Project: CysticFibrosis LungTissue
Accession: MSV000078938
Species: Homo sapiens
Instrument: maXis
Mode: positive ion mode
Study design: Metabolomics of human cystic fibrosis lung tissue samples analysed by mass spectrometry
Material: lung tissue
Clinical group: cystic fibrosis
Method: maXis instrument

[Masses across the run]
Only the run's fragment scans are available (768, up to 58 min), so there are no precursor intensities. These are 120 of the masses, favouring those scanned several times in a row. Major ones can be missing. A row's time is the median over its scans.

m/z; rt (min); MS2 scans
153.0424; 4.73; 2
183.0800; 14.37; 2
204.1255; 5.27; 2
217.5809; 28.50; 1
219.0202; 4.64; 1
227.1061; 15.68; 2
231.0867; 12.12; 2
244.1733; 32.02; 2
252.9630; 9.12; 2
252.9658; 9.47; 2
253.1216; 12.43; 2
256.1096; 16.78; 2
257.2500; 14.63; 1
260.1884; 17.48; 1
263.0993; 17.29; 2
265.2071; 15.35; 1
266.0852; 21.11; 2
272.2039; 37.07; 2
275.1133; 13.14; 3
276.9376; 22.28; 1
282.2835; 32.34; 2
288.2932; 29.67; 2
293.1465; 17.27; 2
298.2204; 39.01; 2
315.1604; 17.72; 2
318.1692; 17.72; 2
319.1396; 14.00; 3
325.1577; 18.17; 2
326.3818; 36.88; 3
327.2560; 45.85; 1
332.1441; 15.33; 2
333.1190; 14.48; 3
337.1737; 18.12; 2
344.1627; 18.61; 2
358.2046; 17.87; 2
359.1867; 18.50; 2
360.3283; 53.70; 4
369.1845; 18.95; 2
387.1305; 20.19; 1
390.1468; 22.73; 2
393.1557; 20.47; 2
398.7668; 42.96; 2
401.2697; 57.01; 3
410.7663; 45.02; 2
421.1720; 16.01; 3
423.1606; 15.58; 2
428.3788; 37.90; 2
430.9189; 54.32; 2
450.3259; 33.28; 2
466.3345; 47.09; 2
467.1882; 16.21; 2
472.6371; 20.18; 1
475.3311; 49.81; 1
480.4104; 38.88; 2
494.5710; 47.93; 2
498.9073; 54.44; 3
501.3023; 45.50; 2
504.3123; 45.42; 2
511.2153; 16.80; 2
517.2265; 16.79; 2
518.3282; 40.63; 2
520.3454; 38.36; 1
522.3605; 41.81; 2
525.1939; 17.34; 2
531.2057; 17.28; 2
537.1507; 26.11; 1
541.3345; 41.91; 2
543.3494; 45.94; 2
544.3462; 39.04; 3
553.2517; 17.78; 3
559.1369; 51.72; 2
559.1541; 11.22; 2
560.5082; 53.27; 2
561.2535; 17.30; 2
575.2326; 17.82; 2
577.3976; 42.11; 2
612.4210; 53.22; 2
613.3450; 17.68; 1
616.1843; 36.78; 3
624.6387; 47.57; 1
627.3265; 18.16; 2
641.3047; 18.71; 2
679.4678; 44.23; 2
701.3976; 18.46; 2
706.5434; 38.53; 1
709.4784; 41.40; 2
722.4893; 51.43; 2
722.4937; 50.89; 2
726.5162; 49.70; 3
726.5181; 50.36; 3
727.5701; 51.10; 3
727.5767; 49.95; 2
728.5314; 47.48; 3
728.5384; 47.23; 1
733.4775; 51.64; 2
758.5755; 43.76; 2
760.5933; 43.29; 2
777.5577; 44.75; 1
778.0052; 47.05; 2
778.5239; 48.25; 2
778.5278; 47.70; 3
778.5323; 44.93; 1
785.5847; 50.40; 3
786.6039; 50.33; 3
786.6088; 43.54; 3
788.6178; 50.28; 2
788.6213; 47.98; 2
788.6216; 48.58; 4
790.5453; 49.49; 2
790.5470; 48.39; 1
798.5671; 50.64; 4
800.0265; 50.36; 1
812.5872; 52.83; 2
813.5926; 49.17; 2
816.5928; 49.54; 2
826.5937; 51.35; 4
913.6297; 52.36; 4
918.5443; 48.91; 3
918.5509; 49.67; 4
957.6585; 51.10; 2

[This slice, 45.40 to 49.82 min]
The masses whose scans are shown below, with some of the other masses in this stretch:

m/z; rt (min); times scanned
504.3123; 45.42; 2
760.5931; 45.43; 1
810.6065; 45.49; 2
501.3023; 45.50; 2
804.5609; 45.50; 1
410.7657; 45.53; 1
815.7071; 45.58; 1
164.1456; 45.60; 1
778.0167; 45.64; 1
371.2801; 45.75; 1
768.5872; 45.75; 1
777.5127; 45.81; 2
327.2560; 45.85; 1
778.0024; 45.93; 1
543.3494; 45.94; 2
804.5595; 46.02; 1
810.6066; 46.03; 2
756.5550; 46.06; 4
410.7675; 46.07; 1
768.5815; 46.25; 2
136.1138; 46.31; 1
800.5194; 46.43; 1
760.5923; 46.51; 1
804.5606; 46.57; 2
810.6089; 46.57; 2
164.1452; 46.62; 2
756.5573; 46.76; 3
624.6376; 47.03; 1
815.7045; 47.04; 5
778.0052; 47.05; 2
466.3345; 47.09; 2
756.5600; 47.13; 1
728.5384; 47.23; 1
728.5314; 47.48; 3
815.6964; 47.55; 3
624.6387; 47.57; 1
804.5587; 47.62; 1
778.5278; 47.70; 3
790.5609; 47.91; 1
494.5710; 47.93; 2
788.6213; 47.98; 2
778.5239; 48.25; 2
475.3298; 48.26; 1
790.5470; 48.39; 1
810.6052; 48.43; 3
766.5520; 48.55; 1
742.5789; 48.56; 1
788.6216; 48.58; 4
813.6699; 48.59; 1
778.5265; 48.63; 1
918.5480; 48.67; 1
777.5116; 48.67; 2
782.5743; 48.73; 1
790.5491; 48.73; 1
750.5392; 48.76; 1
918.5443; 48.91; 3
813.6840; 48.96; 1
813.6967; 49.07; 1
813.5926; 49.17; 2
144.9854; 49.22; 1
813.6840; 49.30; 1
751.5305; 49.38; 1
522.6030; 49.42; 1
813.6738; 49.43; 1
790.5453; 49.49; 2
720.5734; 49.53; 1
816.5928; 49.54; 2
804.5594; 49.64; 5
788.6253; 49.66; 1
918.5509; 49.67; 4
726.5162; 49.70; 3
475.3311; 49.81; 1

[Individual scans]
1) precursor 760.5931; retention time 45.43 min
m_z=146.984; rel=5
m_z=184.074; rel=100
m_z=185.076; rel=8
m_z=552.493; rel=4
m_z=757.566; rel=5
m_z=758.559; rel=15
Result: C42H83NO8P+; most likely C42H82NO8P as [M+H]+. No structure assigned.

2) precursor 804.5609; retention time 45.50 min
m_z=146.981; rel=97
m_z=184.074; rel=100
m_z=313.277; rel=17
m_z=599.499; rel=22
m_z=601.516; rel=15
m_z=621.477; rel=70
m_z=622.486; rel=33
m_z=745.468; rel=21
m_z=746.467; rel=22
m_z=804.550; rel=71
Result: Ion formula probably C46H79NO8P+. This scan alone may not settle the call.

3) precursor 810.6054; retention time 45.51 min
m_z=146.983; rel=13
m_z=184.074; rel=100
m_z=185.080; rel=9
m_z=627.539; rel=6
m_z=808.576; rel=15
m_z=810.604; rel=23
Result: C46H85NO8P+; most likely C46H84NO8P as [M+H]+. No structure assigned.

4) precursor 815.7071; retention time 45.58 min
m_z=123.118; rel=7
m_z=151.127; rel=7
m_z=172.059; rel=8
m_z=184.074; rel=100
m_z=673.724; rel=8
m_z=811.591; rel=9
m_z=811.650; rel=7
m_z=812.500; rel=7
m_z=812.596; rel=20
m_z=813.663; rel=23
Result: C47H96N2O6P+; most likely C47H95N2O6P as [M+H]+. No structure assigned.

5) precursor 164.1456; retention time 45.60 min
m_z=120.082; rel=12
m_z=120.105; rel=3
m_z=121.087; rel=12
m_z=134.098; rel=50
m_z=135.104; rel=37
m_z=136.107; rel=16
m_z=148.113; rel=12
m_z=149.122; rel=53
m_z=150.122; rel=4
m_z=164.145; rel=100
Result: C11H18N+; most likely C11H17N as [M+H]+. No structure assigned.

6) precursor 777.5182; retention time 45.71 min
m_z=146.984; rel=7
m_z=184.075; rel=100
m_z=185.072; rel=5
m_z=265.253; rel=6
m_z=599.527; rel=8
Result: Ion formula probably C43H74N2O8P+.

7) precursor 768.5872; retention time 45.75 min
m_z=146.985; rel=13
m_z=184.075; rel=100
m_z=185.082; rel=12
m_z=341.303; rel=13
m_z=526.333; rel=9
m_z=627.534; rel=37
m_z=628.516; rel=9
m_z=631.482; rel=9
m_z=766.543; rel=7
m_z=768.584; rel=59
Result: Ion formula probably C44H83NO7P+.

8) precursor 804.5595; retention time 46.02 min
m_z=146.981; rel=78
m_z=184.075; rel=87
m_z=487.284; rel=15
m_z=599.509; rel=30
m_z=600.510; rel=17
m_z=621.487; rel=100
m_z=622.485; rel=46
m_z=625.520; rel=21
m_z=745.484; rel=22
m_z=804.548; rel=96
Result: Ion formula probably C46H79NO8P+. Likely class: Glycerophospholipids.

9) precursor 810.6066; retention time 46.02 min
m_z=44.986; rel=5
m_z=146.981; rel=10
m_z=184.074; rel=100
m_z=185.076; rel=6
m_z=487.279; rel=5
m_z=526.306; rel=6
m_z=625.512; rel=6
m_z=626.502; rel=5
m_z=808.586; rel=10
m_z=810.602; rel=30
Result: C46H85NO8P+; most likely C46H84NO8P as [M+H]+. No structure assigned.

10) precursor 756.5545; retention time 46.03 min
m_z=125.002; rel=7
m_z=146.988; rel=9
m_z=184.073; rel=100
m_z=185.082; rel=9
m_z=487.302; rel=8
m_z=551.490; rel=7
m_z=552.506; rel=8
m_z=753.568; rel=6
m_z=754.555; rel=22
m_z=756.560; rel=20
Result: C42H79NO8P+; most likely C42H78NO8P as [M+H]+. No structure assigned.

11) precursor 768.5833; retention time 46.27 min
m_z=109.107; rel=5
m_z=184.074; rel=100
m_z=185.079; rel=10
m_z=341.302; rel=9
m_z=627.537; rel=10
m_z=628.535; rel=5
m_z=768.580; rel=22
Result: Ion formula probably C44H83NO7P+.

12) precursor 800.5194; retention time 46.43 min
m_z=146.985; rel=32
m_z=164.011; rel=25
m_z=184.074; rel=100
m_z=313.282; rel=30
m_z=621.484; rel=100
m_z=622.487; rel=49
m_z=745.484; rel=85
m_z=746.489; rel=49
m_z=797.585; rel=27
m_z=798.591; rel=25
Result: Ion formula probably C44H76NNaO8P+.

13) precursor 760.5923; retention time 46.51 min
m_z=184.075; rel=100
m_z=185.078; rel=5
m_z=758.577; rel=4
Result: C42H83NO8P+; most likely C42H82NO8P as [M+H]+. No structure assigned.

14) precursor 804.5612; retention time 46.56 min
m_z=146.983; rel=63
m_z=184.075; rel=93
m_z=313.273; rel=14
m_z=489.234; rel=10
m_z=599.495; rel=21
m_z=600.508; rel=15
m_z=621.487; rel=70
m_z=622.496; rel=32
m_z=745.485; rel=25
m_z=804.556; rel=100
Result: Ion formula probably C46H79NO8P+. This scan alone may not settle the call.

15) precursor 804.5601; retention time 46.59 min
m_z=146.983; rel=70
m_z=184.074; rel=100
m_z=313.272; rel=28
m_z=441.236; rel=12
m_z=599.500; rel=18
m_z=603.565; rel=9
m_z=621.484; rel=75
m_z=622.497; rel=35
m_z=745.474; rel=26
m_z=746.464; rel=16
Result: Ion formula probably C46H79NO8P+. This scan alone may not settle the call.

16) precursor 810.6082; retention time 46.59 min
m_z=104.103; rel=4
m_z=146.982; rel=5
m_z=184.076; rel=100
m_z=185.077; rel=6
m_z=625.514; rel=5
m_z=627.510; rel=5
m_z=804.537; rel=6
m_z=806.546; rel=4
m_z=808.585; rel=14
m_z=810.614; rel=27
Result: Ion formula probably C46H85NO8P+.

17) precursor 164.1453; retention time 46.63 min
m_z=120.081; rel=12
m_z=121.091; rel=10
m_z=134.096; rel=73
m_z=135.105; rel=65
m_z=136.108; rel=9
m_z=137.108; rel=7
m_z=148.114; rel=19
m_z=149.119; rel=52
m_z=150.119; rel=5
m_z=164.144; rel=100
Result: C11H18N+; most likely C11H17N as [M+H]+. No structure assigned.

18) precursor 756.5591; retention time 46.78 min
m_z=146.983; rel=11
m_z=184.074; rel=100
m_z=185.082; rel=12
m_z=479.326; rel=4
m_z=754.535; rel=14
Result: [M+H]+ of PC 34:3, C42H78NO8P.

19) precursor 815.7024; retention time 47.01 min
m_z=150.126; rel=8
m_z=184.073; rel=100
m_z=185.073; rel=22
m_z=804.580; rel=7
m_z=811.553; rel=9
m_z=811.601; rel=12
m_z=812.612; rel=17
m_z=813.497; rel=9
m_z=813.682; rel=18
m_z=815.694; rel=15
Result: Probably SM 42:1;O2, C47H95N2O6P, as [M+H]+. This scan alone may not settle the call.

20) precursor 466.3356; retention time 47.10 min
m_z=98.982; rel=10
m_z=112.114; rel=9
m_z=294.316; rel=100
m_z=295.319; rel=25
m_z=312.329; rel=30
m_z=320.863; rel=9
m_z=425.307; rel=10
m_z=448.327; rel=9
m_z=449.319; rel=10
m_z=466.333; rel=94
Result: C23H49NO6P+; most likely C23H48NO6P as [M+H]+. No structure assigned. Likely class: Glycerophospholipids.
Possible structures for C23H48NO6P [M+H]+ (probability):
- CCCCCCCCC=CCCCCCCCCNCCOP(=O)(O)OCC(O)CO (in silico) (9%)
- not listed (91%)

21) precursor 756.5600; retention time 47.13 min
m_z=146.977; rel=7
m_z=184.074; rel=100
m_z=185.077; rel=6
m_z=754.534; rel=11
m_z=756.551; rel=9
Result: C42H79NO8P+; most likely C42H78NO8P as [M+H]+. No structure assigned.

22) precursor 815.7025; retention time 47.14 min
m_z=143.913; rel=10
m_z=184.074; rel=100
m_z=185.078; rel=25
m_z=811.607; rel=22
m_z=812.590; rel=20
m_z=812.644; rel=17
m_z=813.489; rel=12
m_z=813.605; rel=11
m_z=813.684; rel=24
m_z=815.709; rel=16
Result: Ion formula probably C47H96N2O6P+. This scan alone may not settle the call.

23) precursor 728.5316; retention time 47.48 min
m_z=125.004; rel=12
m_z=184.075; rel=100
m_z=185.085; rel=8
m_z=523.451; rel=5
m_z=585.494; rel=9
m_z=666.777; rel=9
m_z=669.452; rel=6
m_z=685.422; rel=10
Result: Ion formula probably C40H75NO8P+.

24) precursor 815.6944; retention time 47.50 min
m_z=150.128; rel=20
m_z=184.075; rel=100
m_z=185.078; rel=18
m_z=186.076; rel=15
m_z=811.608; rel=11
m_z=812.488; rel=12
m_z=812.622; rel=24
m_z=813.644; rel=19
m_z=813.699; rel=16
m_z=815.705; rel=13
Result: C47H96N2O6P+; most likely C47H95N2O6P as [M+H]+. No structure assigned.

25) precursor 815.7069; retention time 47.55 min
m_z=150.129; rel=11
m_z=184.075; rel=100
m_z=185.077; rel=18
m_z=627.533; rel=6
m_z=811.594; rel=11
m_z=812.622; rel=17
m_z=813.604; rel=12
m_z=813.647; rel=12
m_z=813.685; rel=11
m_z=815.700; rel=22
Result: C47H96N2O6P+; most likely C47H95N2O6P as [M+H]+. No structure assigned.

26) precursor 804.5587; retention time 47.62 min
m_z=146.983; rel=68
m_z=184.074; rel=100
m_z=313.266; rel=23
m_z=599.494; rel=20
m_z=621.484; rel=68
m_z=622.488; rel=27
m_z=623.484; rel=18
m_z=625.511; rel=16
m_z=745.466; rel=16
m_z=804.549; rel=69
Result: Ion formula probably C46H79NO8P+.

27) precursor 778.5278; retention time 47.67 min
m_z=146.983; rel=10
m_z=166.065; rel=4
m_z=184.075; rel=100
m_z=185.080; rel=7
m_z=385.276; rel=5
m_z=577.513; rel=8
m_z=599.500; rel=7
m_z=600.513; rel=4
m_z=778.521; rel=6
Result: Tentatively the lipid PC 36:6 (C44H76NO8P, [M+H]+).

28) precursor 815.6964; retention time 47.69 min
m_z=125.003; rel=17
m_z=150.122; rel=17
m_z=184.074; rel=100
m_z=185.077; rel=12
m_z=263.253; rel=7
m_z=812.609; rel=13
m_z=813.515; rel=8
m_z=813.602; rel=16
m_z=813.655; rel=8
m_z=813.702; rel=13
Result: C47H96N2O6P+; most likely C47H95N2O6P as [M+H]+. No structure assigned. Likely class: Sphingolipids.

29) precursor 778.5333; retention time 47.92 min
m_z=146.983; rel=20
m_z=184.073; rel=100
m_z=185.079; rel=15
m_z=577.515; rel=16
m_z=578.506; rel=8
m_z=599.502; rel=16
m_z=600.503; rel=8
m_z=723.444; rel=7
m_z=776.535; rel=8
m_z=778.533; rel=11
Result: Probably PC 36:6, C44H76NO8P, as [M+H]+.

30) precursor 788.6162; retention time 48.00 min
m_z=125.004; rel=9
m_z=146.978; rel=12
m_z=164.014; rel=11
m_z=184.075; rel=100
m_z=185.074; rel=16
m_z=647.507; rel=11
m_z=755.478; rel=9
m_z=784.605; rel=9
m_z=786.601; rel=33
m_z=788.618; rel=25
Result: C44H87NO8P+; most likely C44H86NO8P as [M+H]+. No structure assigned.

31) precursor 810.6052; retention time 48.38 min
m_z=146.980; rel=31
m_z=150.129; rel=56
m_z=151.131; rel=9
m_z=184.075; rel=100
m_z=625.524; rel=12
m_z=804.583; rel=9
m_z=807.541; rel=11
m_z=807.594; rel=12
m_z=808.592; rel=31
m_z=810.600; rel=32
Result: Probably PC 38:4, C46H84NO8P, as [M+H]+.

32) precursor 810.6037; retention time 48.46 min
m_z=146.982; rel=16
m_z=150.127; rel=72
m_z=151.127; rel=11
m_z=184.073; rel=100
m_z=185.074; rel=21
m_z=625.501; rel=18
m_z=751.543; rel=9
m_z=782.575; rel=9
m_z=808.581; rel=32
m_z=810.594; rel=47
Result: C46H85NO8P+; most likely C46H84NO8P as [M+H]+. No structure assigned.

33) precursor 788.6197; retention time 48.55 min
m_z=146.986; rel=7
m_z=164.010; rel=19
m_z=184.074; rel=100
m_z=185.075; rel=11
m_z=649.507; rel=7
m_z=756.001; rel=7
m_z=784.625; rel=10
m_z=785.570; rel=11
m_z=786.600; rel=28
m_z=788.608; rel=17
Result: C44H87NO8P+; most likely C44H86NO8P as [M+H]+. No structure assigned.

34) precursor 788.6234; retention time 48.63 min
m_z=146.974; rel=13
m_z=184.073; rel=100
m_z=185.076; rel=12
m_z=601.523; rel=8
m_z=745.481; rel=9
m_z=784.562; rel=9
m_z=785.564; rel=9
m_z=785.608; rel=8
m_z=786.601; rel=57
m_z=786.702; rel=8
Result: C44H87NO8P+; most likely C44H86NO8P as [M+H]+. No structure assigned.

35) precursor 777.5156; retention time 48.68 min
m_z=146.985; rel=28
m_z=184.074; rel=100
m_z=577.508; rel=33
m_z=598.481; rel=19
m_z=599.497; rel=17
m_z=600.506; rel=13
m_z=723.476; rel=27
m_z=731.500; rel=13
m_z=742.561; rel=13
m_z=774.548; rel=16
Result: Ion formula probably C43H74N2O8P+.

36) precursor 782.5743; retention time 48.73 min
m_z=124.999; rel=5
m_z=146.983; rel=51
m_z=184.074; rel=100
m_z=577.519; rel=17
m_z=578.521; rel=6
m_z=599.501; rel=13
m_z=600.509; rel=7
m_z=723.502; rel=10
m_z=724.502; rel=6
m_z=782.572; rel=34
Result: Composition C42H82NNaO8P+; not identified further.

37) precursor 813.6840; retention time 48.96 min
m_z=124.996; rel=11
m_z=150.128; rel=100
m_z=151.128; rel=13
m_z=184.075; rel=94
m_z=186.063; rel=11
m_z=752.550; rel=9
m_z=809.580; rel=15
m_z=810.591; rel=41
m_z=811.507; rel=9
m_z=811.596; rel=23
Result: C47H94N2O6P+; most likely C47H93N2O6P as [M+H]+. No structure assigned.

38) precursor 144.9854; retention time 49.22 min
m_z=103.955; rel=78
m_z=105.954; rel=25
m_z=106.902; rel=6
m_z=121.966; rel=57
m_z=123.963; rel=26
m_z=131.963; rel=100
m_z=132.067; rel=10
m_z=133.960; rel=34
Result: Likely inorganic or metal-containing ion.

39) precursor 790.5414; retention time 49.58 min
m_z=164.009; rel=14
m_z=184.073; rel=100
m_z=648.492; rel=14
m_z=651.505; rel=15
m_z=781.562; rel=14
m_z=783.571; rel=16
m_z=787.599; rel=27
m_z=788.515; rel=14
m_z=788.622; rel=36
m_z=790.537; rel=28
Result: C45H77NO8P+; most likely C45H77NO8P as [M]+. No structure assigned.

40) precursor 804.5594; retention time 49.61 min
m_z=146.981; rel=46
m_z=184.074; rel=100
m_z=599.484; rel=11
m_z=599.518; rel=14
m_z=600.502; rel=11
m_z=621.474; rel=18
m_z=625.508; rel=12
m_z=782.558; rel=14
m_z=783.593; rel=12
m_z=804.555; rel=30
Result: C46H79NO8P+; most likely C46H78NO8P as [M+H]+. No structure assigned.

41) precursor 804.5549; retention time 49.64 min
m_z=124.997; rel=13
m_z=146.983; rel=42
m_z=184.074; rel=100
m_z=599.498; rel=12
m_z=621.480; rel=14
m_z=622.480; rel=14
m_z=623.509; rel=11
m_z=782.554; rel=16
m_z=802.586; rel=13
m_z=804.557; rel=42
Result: C46H79NO8P+; most likely C46H78NO8P as [M+H]+. No structure assigned.

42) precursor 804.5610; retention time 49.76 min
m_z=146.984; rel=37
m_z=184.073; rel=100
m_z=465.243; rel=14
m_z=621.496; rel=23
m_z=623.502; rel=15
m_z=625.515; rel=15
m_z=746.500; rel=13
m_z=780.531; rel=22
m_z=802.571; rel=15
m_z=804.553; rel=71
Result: Probably PC 38:6;O, C46H80NO9P, as [M+H-H2O]+.

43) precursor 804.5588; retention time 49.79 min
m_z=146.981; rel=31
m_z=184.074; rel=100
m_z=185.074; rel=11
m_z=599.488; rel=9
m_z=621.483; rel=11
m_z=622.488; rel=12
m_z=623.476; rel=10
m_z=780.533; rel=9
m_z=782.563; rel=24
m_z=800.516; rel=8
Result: [M+H]+ of PC 38:7, C46H78NO8P.

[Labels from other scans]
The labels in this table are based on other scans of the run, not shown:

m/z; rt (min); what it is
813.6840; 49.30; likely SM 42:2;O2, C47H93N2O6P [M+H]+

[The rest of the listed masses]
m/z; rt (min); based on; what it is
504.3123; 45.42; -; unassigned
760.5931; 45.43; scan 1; probably C42H82NO8P [M+H]+
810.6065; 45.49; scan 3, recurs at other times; probably C46H84NO8P [M+H]+ (perhaps background, or a peak's tail)
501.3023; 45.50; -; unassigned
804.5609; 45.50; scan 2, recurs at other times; tentatively C46H79NO8P+ (perhaps background, or a peak's tail)
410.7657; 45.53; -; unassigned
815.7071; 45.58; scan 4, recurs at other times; probably C47H95N2O6P [M+H]+ (perhaps background, or a peak's tail)
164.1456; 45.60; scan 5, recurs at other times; probably C11H17N [M+H]+ (perhaps background, or a peak's tail)
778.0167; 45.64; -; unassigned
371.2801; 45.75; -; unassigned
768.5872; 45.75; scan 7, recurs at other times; tentatively C44H83NO7P+ (perhaps background, or a peak's tail)
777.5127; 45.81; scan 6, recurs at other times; tentatively C43H74N2O8P+ (perhaps background, or a peak's tail)
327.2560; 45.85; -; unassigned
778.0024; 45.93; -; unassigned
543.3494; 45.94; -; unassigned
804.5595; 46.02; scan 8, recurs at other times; tentatively C46H79NO8P+ (perhaps background, or a peak's tail)
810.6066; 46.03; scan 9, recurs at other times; probably C46H84NO8P [M+H]+ (perhaps background, or a peak's tail)
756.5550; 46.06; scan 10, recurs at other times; probably C42H78NO8P [M+H]+ (perhaps background, or a peak's tail)
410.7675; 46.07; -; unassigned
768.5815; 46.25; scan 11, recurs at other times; tentatively C44H83NO7P+ (perhaps background, or a peak's tail)
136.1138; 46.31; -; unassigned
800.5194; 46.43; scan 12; tentatively C44H76NNaO8P+
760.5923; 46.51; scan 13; probably C42H82NO8P [M+H]+
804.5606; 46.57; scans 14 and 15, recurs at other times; tentatively C46H79NO8P+ (perhaps background, or a peak's tail)
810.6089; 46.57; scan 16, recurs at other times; tentatively C46H85NO8P+ (perhaps background, or a peak's tail)
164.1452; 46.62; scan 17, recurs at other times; probably C11H17N [M+H]+ (perhaps background, or a peak's tail)
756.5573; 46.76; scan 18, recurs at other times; PC 34:3, C42H78NO8P [M+H]+ (perhaps background, or a peak's tail)
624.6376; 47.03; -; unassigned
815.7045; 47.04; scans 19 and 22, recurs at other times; likely SM 42:1;O2, C47H95N2O6P [M+H]+ (perhaps background, or a peak's tail)
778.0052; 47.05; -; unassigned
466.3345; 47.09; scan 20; probably C23H48NO6P [M+H]+
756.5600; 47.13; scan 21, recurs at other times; probably C42H78NO8P [M+H]+ (perhaps background, or a peak's tail)
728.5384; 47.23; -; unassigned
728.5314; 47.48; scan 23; tentatively C40H75NO8P+
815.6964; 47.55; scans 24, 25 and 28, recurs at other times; probably C47H95N2O6P [M+H]+ (perhaps background, or a peak's tail)
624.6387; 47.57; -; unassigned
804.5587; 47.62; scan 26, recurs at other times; tentatively C46H79NO8P+ (perhaps background, or a peak's tail)
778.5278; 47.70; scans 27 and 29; likely PC 36:6, C44H76NO8P [M+H]+
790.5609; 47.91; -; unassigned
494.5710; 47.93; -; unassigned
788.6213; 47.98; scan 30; probably C44H86NO8P [M+H]+
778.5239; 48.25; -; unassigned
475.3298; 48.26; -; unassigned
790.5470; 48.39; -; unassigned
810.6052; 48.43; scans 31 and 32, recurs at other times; likely PC 38:4, C46H84NO8P [M+H]+ (perhaps background, or a peak's tail)
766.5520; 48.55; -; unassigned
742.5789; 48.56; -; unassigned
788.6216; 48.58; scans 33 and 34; probably C44H86NO8P [M+H]+
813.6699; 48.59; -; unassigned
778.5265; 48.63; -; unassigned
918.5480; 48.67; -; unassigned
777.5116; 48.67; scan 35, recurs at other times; tentatively C43H74N2O8P+ (perhaps background, or a peak's tail)
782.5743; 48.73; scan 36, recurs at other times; C42H82NNaO8P+ (perhaps background, or a peak's tail)
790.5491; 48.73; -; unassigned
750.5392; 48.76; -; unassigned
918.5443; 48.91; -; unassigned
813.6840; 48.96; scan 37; probably C47H93N2O6P [M+H]+
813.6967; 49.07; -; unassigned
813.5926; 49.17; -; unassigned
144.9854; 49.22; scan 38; probably an inorganic or metal-containing ion
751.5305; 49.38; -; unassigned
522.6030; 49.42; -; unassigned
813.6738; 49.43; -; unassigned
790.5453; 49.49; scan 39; probably C45H77NO8P [M]+
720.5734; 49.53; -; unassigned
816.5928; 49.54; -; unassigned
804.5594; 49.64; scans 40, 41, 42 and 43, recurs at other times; likely PC 38:6;O, C46H80NO9P [M+H-H2O]+ (perhaps background, or a peak's tail)
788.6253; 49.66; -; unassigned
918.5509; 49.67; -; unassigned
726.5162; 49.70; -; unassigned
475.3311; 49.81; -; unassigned